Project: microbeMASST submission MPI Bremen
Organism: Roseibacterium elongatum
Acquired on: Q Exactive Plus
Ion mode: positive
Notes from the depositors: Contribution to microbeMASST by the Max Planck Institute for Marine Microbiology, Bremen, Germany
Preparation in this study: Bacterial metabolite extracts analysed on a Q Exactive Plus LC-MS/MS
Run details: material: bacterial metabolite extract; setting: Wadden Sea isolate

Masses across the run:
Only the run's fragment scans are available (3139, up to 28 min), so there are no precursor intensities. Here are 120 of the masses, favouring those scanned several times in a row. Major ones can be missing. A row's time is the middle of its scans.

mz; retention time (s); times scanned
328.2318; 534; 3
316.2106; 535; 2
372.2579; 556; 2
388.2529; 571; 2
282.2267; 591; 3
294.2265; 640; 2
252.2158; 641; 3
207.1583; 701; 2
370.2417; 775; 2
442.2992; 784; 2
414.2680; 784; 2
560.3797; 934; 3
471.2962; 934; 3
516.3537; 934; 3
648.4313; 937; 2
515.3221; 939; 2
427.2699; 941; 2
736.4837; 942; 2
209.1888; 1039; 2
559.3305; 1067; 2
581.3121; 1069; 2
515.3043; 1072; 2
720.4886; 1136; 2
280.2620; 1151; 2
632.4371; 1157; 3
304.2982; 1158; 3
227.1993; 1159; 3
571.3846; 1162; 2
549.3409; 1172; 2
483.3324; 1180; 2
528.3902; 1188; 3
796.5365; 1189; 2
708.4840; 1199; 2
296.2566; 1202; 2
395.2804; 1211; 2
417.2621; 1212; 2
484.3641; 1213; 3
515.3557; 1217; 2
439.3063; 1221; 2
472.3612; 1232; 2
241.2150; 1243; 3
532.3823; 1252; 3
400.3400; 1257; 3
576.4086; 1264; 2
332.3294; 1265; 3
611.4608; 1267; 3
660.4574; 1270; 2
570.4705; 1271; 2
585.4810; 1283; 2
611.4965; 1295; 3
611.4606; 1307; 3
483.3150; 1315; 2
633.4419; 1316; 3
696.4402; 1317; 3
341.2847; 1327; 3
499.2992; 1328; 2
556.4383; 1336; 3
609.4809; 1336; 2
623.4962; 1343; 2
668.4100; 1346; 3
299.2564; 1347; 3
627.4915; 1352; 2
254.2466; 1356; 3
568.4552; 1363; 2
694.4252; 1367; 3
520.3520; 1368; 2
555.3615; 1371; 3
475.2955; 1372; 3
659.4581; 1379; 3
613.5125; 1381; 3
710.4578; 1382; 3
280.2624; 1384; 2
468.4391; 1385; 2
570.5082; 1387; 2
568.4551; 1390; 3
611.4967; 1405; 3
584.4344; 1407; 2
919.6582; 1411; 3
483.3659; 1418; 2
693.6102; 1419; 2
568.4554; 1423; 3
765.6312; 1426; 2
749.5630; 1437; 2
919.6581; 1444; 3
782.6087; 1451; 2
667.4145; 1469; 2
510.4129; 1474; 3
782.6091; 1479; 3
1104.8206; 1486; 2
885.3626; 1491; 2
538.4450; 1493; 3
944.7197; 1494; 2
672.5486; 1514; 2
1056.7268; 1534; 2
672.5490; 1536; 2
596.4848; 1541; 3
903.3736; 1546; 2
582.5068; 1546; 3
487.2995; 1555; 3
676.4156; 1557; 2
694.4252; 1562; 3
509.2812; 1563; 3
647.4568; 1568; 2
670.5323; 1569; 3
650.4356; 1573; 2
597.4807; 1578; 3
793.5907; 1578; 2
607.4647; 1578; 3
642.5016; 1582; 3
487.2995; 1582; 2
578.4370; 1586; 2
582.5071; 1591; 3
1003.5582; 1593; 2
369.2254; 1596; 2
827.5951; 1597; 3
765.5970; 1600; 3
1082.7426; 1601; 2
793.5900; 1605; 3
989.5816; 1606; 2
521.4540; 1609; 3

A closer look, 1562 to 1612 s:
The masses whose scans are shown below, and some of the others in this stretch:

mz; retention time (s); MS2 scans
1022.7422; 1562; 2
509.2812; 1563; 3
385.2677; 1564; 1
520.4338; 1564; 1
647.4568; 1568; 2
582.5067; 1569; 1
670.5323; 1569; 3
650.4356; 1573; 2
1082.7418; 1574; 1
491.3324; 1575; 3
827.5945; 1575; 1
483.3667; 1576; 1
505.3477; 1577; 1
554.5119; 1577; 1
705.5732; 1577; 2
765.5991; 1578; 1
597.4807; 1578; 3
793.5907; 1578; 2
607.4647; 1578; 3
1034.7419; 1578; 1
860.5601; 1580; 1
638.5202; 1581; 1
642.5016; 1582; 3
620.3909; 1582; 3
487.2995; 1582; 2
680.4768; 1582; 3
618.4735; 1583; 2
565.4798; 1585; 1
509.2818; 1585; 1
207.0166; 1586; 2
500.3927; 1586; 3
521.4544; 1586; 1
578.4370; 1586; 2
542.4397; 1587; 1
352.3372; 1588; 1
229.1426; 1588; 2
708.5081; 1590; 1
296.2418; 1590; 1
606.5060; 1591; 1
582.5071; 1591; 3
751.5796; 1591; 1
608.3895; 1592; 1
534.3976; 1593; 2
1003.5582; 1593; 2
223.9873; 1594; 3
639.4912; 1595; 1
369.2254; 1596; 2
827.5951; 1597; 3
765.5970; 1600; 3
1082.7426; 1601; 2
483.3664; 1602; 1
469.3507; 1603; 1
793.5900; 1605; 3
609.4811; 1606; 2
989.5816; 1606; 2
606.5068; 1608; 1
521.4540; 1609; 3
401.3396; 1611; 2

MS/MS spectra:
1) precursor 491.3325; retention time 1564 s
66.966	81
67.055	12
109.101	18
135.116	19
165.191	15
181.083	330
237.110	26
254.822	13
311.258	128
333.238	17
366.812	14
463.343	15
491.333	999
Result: Best ion formula, uncertain: C27H48NaO6+.
Peak formulas, by exact mass:
- 491.333 C27H48NaO6+ (precursor)
- 311.258 C19H35O3+
- 237.110 C11H18NaO4+
- 181.083 C8H14NaO3+
- 135.116 C10H15+
- 109.101 C8H13+

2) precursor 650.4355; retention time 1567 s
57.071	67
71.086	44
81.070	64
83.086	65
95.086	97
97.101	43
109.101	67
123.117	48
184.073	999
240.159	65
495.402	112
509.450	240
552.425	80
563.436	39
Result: Likely formula C33H64NO9P ([M+H]+, ion C33H65NO9P+). Likely class: Glycerophospholipids.
Peak formulas, by exact mass:
- 552.425 C32H58NO6+
- 240.159 C13H22NO3+
- 184.073 C5H15NO4P+
- 109.101 C8H13+
- 97.101 C7H13+
- 95.086 C7H11+
- 83.086 C6H11+
- 81.070 C6H9+
- 71.086 C5H11+
- 57.071 C4H9+

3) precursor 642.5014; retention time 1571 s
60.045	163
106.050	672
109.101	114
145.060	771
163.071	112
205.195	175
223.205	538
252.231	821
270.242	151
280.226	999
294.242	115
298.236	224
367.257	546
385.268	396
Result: Best ion formula, uncertain: C35H68N3O7+. Another ion of the same compound would help confirm this.
Peak formulas, by exact mass:
- 385.268 C20H37N2O5+
- 367.257 C20H35N2O4+
- 298.236 C17H32NO3+
- 294.242 C18H32NO2+
- 280.226 C17H30NO2+
- 270.242 C16H32NO2+
- 252.231 C16H30NO+
- 223.205 C15H27O+
- 205.195 C15H25+
- 163.071 C5H11N2O4+
- 145.060 C5H9N2O3+
- 109.101 C8H13+
- 106.050 C3H8NO3+
- 60.045 C2H6NO+

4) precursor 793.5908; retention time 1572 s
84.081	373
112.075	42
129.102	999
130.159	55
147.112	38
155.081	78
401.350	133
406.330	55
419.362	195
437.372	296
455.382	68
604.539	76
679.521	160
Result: Fragments with one fitting formula: 130.159 C8H20N+, 129.102 C6H13N2O+, 84.081 C5H10N+. Often a marker: 84.081 (lysine or pipecolate immonium); isomers are possible.

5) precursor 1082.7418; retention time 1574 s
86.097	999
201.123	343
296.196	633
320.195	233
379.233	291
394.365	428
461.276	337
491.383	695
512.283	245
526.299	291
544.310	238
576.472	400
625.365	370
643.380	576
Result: Fragments with one fitting formula: 86.097 C5H12N+. Often a marker: 86.097 (leucine or isoleucine immonium); isomers are possible.

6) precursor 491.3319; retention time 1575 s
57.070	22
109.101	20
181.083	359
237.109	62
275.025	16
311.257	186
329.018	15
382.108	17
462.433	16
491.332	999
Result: Best ion formula, uncertain: C27H48NaO6+.
Peak formulas, by exact mass:
- 491.332 C27H48NaO6+ (precursor)
- 311.257 C19H35O3+
- 237.109 C11H18NaO4+
- 181.083 C8H14NaO3+
- 109.101 C8H13+
- 57.070 C4H9+

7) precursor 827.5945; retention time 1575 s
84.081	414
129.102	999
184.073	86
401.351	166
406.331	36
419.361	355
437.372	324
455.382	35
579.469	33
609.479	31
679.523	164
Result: Fragments with one fitting formula: 129.102 C6H13N2O+, 84.081 C5H10N+. Often a marker: 84.081 (lysine or pipecolate immonium); isomers are possible.

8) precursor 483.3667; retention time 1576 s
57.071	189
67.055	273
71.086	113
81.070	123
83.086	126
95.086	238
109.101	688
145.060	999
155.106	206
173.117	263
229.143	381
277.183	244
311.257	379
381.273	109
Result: Likely formula C28H50O6 ([M+H]+, ion C28H51O6+).
Peak formulas, by exact mass:
- 311.257 C19H35O3+
- 229.143 C12H21O4+
- 173.117 C9H17O3+
- 155.106 C9H15O2+
- 109.101 C8H13+
- 95.086 C7H11+
- 83.086 C6H11+
- 81.070 C6H9+
- 71.086 C5H11+
- 67.055 C5H7+
- 57.071 C4H9+

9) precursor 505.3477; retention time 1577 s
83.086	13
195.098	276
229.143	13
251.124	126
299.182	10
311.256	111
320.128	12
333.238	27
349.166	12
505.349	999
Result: Likely formula C28H50O6 ([M+Na]+, ion C28H50NaO6+). Likely class: Glycerolipids.
Peak formulas, by exact mass:
- 505.349 C28H50NaO6+ (precursor)
- 251.124 C12H20NaO4+
- 229.143 C12H21O4+
- 195.098 C9H16NaO3+
- 83.086 C6H11+

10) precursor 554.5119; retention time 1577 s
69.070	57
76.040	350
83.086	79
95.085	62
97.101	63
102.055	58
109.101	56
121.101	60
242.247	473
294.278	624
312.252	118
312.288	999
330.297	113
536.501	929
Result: The ion is C34H68NO4+.
Peak formulas, by exact mass:
- 536.501 C34H66NO3+ (loss of H2O)
- 312.252 C18H34NO3+
- 294.278 C19H36NO+
- 242.247 C15H32NO+
- 121.101 C9H13+
- 109.101 C8H13+
- 102.055 C4H8NO2+
- 97.101 C7H13+
- 95.085 C7H11+
- 83.086 C6H11+
- 76.040 C2H6NO2+
- 69.070 C5H9+

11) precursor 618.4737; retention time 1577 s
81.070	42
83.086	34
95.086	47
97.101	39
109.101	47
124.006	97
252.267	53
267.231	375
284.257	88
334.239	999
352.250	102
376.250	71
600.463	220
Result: Likely formula C34H67NO6S ([M+H]+, ion C34H68NO6S+). Likely class: Fatty Acyls.
Peak formulas, by exact mass:
- 600.463 C34H66NO5S+ (loss of H2O)
- 376.250 C19H38NO4S+
- 334.239 C17H36NO3S+
- 284.257 C17H34NO2+
- 267.231 C17H31O2+
- 252.267 C17H34N+
- 124.006 C2H6NO3S+
- 109.101 C8H13+
- 95.086 C7H11+
- 81.070 C6H9+
Possible structures for C34H67NO6S [M+H]+ (probability):
- 0.10 CC(C)CCCCCCCCCCCC(=O)CC(=O)NC(CS(=O)(=O)O)C(O)CCCCCCCCCCCC(C)C (in silico)
- 0.90 not listed

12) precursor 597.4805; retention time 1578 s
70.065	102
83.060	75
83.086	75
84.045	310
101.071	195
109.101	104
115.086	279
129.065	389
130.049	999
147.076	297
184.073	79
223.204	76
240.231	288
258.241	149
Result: Likely formula C34H64N2O6 ([M+H]+, ion C34H65N2O6+).
Peak formulas, by exact mass:
- 147.076 C5H11N2O3+
- 130.049 C5H8NO3+
- 129.065 C5H9N2O2+
- 115.086 C5H11N2O+
- 109.101 C8H13+
- 101.071 C4H9N2O+
- 84.045 C4H6NO+
- 83.086 C6H11+
- 83.060 C4H7N2+
- 70.065 C4H8N+
Possible structures for C34H64N2O6 [M+H]+ (probability):
- 0.08 CCCCCCCCCCCCCC(=O)OC(CCCCCCCCCCCC)CC(=O)NC(CCC(N)=O)C(=O)O (in silico)
- 0.04 CC(C)CCCCCCCCCCC(=O)OC(CCCCCCCCCC(C)C)CC(=O)NC(CCC(N)=O)C(=O)O (in silico)
- 0.88 not listed

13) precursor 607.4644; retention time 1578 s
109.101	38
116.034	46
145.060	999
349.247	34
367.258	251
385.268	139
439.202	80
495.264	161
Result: Best ion formula, uncertain: C35H63N2O6+. Another ion of the same compound would help confirm this.
Peak formulas, by exact mass:
- 385.268 C20H37N2O5+
- 367.258 C20H35N2O4+
- 145.060 C5H9N2O3+
- 116.034 C4H6NO3+

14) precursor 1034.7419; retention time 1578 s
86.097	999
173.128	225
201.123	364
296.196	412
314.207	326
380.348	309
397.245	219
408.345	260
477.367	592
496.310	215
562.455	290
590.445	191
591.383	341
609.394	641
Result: Fragments with one fitting formula: 173.128 C8H17N2O2+, 86.097 C5H12N+. Often a marker: 86.097 (leucine or isoleucine immonium); isomers are possible.

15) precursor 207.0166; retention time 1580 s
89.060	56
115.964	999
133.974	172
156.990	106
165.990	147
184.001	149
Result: Reads as inorganic or metal-containing ion.

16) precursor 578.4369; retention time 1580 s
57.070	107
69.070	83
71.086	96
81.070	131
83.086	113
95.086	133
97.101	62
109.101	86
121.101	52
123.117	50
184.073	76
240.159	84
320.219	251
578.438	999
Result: Fragments with one fitting formula: 121.101 C9H13+, 109.101 C8H13+, 97.101 C7H13+, 95.086 C7H11+, 83.086 C6H11+, 81.070 C6H9+, 71.086 C5H11+, 69.070 C5H9+, 57.070 C4H9+. Ranked ion formulas (unconfirmed): C34H60NO6+ 0.41.

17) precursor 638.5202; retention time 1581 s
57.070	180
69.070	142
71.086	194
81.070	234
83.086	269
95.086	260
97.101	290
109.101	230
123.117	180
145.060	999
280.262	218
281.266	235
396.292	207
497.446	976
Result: Fragments with one fitting formula: 145.060 C5H9N2O3+, 109.101 C8H13+, 97.101 C7H13+, 95.086 C7H11+, 83.086 C6H11+, 81.070 C6H9+, 71.086 C5H11+, 69.070 C5H9+, 57.070 C4H9+.

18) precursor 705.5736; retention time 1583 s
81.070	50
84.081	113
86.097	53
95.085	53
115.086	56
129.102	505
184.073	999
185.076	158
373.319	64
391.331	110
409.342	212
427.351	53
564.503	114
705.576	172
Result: Fragments with one fitting formula: 129.102 C6H13N2O+, 115.086 C5H11N2O+, 95.085 C7H11+, 86.097 C5H12N+, 84.081 C5H10N+.

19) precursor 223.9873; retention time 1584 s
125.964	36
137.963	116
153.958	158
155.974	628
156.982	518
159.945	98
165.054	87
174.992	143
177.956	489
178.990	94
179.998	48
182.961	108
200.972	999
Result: Reads as inorganic or metal-containing ion.

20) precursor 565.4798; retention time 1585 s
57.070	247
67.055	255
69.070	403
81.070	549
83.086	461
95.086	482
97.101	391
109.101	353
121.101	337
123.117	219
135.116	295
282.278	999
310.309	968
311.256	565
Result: The ion is C35H65O5+. Likely class: Glycerolipids.
Peak formulas, by exact mass:
- 135.116 C10H15+
- 121.101 C9H13+
- 109.101 C8H13+
- 97.101 C7H13+
- 95.086 C7H11+
- 83.086 C6H11+
- 81.070 C6H9+
- 69.070 C5H9+
- 67.055 C5H7+
- 57.070 C4H9+

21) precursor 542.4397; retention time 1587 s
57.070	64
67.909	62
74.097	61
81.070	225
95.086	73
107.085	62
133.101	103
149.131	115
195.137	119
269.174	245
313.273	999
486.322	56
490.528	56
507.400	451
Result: Best ion formula, uncertain: C31H60NO6+.
Peak formulas, by exact mass:
- 313.273 C19H37O3+
- 269.174 C15H25O4+
- 195.137 C12H19O2+
- 149.131 C11H17+
- 133.101 C10H13+
- 107.085 C8H11+
- 95.086 C7H11+
- 81.070 C6H9+
- 57.070 C4H9+

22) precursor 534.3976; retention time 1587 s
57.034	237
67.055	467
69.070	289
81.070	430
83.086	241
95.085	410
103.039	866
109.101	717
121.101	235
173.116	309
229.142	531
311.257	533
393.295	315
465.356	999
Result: Best ion formula, uncertain: C28H56NO8+.
Peak formulas, by exact mass:
- 311.257 C19H35O3+
- 229.142 C12H21O4+
- 173.116 C9H17O3+
- 121.101 C9H13+
- 109.101 C8H13+
- 103.039 C4H7O3+
- 95.085 C7H11+
- 83.086 C6H11+
- 81.070 C6H9+
- 69.070 C5H9+
- 67.055 C5H7+
- 57.034 C3H5O+

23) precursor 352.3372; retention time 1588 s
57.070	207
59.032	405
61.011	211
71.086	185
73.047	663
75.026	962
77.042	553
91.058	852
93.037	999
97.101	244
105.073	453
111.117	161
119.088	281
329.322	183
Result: Fragments with one fitting formula: 111.117 C8H15+, 97.101 C7H13+, 71.086 C5H11+, 57.070 C4H9+.

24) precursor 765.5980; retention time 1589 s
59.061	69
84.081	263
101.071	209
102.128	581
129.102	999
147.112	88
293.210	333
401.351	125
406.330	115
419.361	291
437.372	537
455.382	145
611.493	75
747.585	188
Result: Fragments with one fitting formula: 147.112 C6H15N2O2+, 129.102 C6H13N2O+, 102.128 C6H16N+, 101.071 C4H9N2O+, 84.081 C5H10N+, 59.061 C2H7N2+. Often a marker: 84.081 (lysine or pipecolate immonium); isomers are possible.

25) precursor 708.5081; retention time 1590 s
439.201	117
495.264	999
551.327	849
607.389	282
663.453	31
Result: Ranked ion formulas (unconfirmed): C44H71NO4P+ 0.11.

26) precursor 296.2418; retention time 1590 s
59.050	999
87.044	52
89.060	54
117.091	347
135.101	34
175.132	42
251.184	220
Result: Likely formula C14H30O5 ([M+NH4]+, ion C14H34NO5+).
Peak formulas, by exact mass:
- 251.184 C12H27O5+ (loss of C2H7N)
- 117.091 C6H13O2+
- 89.060 C4H9O2+
- 87.044 C4H7O2+
- 59.050 C3H7O+
Possible structures for C14H30O5 [M+NH4]+ (probability):
- 0.27 CCOCC(C)OCC(C)OCC(C)OCC(C)O
- 0.08 2-[2-[2-(2-ethoxypropoxy)propoxy]propoxy]propan-1-ol, CCOC(C)COC(C)COC(C)COC(C)CO
- 0.03 CCOCCCOCCCOCCCOCCCO (in silico)
- 0.62 not listed

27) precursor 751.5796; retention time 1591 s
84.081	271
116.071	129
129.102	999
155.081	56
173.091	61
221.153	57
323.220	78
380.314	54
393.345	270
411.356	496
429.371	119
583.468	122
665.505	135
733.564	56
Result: Fragments with one fitting formula: 173.091 C7H13N2O3+, 155.081 C7H11N2O2+, 129.102 C6H13N2O+, 116.071 C5H10NO2+, 84.081 C5H10N+. Often a marker: 84.081 (lysine or pipecolate immonium); isomers are possible.

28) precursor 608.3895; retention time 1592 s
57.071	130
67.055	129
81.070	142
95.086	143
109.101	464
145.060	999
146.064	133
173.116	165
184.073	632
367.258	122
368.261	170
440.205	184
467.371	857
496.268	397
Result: The ion is C30H59NO9P+. Likely class: Glycerophospholipids.
Peak formulas, by exact mass:
- 496.268 C22H43NO9P+
- 467.371 C28H51O5+
- 440.205 C18H35NO9P+
- 184.073 C5H15NO4P+
- 173.116 C9H17O3+
- 109.101 C8H13+
- 95.086 C7H11+
- 81.070 C6H9+
- 67.055 C5H7+
- 57.071 C4H9+

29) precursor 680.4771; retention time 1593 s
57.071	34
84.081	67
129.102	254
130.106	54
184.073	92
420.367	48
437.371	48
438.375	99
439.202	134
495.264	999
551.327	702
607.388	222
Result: Best ion formula, uncertain: C42H67NO4P+. Another ion of the same compound would help confirm this.
Peak formulas, by exact mass:
- 607.388 C38H56O4P+ (loss of C4H11N)
- 551.327 C34H48O4P+
- 495.264 C30H40O4P+
- 439.202 C26H32O4P+
- 184.073 C5H15NO4P+

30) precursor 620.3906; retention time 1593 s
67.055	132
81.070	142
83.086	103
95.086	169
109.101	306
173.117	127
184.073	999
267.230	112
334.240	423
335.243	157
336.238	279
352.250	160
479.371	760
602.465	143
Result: Best ion formula, uncertain: C31H59NO9P+.
Peak formulas, by exact mass:
- 479.371 C29H51O5+
- 336.238 C16H34NO6+
- 184.073 C5H15NO4P+
- 173.117 C9H17O3+
- 109.101 C8H13+
- 95.086 C7H11+
- 83.086 C6H11+
- 81.070 C6H9+
- 67.055 C5H7+

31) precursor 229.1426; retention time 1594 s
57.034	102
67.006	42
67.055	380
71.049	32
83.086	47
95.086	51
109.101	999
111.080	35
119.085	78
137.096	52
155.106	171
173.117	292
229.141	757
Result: Ranked ion formulas (unconfirmed): C12H21O4+ 0.81. The first would be C12H20O4 as [M+H]+. If C12H21O4+: fragments: 173.117 C9H17O3+, 155.106 C9H15O2+, 137.096 C9H13O+, 119.085 C9H11+, 109.101 C8H13+, 95.086 C7H11+, 83.086 C6H11+, 67.055 C5H7+, 57.034 C3H5O+.

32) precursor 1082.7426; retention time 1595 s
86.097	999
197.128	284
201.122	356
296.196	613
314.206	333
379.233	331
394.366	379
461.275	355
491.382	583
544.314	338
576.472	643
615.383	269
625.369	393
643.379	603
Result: Fragments with one fitting formula: 86.097 C5H12N+. Often a marker: 86.097 (leucine or isoleucine immonium); isomers are possible.

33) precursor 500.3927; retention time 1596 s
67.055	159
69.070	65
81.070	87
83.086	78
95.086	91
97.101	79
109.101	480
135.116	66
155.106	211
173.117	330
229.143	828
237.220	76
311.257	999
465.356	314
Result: Likely formula C28H50O6 ([M+NH4]+, ion C28H54NO6+).
Peak formulas, by exact mass:
- 465.356 C28H49O5+ (loss of H2O + NH3)
- 311.257 C19H35O3+
- 237.220 C16H29O+
- 229.143 C12H21O4+
- 173.117 C9H17O3+
- 155.106 C9H15O2+
- 135.116 C10H15+
- 109.101 C8H13+
- 97.101 C7H13+
- 95.086 C7H11+
- 83.086 C6H11+
- 81.070 C6H9+
- 69.070 C5H9+
- 67.055 C5H7+

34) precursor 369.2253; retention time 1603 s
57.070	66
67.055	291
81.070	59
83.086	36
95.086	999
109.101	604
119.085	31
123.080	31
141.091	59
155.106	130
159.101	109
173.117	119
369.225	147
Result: The ion is C20H33O6+.
Peak formulas, by exact mass:
- 369.225 C20H33O6+ (precursor)
- 173.117 C9H17O3+
- 159.101 C8H15O3+
- 155.106 C9H15O2+
- 141.091 C8H13O2+
- 109.101 C8H13+
- 95.086 C7H11+
- 81.070 C6H9+
- 67.055 C5H7+
- 57.070 C4H9+

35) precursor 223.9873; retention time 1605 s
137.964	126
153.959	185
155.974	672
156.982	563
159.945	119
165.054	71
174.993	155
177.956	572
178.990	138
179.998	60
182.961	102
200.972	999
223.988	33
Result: Reads as inorganic or metal-containing ion.

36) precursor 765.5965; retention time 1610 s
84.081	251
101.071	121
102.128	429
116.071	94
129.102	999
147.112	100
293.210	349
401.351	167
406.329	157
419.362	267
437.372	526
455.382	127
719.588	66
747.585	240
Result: Fragments with one fitting formula: 147.112 C6H15N2O2+, 129.102 C6H13N2O+, 116.071 C5H10NO2+, 102.128 C6H16N+, 101.071 C4H9N2O+, 84.081 C5H10N+. Often a marker: 84.081 (lysine or pipecolate immonium); isomers are possible.

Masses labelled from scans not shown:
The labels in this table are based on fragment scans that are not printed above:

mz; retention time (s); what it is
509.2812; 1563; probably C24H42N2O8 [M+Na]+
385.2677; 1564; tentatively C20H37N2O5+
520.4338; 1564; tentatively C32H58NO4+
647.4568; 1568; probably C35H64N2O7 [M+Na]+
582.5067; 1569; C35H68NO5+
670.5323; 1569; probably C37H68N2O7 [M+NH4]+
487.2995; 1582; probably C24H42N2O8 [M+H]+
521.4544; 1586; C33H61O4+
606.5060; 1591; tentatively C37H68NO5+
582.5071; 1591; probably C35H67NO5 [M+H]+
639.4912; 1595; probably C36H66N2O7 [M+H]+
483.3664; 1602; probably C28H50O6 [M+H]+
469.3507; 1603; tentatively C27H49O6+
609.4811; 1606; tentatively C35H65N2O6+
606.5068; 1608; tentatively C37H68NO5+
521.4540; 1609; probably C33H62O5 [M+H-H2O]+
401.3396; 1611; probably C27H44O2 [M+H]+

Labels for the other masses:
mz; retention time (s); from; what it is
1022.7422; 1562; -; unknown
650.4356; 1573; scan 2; probably C33H64NO9P [M+H]+
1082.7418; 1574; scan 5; unknown
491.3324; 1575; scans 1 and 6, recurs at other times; tentatively C27H48NaO6+ (perhaps background, or a peak's tail)
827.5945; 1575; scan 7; unknown
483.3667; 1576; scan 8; probably C28H50O6 [M+H]+
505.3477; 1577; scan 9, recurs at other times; probably C28H50O6 [M+Na]+ (perhaps background, or a peak's tail)
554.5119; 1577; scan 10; C34H68NO4+
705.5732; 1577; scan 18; unknown
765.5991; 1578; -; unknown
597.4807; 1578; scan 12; probably C34H64N2O6 [M+H]+
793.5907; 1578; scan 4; unknown
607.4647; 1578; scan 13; tentatively C35H63N2O6+
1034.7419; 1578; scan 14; unknown
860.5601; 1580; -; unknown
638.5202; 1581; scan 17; unknown
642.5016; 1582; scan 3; tentatively C35H68N3O7+
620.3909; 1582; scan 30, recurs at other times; tentatively C31H59NO9P+ (perhaps background, or a peak's tail)
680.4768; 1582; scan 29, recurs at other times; tentatively C42H67NO4P+ (perhaps background, or a peak's tail)
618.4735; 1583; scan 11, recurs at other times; probably C34H67NO6S [M+H]+ (perhaps background, or a peak's tail)
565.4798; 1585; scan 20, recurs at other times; C35H65O5+ (perhaps background, or a peak's tail)
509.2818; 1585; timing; probably [M+Na]+ of the molecule that gives 487.2995 (C24H42N2O8)
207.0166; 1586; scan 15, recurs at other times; probably an inorganic or metal-containing ion (perhaps background, or a peak's tail)
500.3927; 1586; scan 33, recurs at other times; probably C28H50O6 [M+NH4]+ (perhaps background, or a peak's tail)
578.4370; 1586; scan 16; unknown
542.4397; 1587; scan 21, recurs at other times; tentatively C31H60NO6+ (perhaps background, or a peak's tail)
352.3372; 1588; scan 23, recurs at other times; unknown (perhaps background, or a peak's tail)
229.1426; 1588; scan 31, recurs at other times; unknown (perhaps background, or a peak's tail)
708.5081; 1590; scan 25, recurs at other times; unknown (perhaps background, or a peak's tail)
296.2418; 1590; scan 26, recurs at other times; probably C14H30O5 [M+NH4]+ (perhaps background, or a peak's tail)
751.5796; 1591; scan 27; unknown
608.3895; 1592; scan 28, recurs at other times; C30H59NO9P+ (perhaps background, or a peak's tail)
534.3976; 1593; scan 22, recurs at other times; tentatively C28H56NO8+ (perhaps background, or a peak's tail)
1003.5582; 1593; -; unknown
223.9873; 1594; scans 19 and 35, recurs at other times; probably an inorganic or metal-containing ion (perhaps background, or a peak's tail)
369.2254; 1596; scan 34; C20H33O6+
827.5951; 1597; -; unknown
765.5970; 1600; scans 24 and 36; unknown
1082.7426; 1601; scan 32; unknown
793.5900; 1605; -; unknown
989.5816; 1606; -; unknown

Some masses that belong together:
- At 1582 s, 2 masses probably come from one molecule, C24H42N2O8: 487.2995 [M+H]+ and 509.2818 [M+Na]+.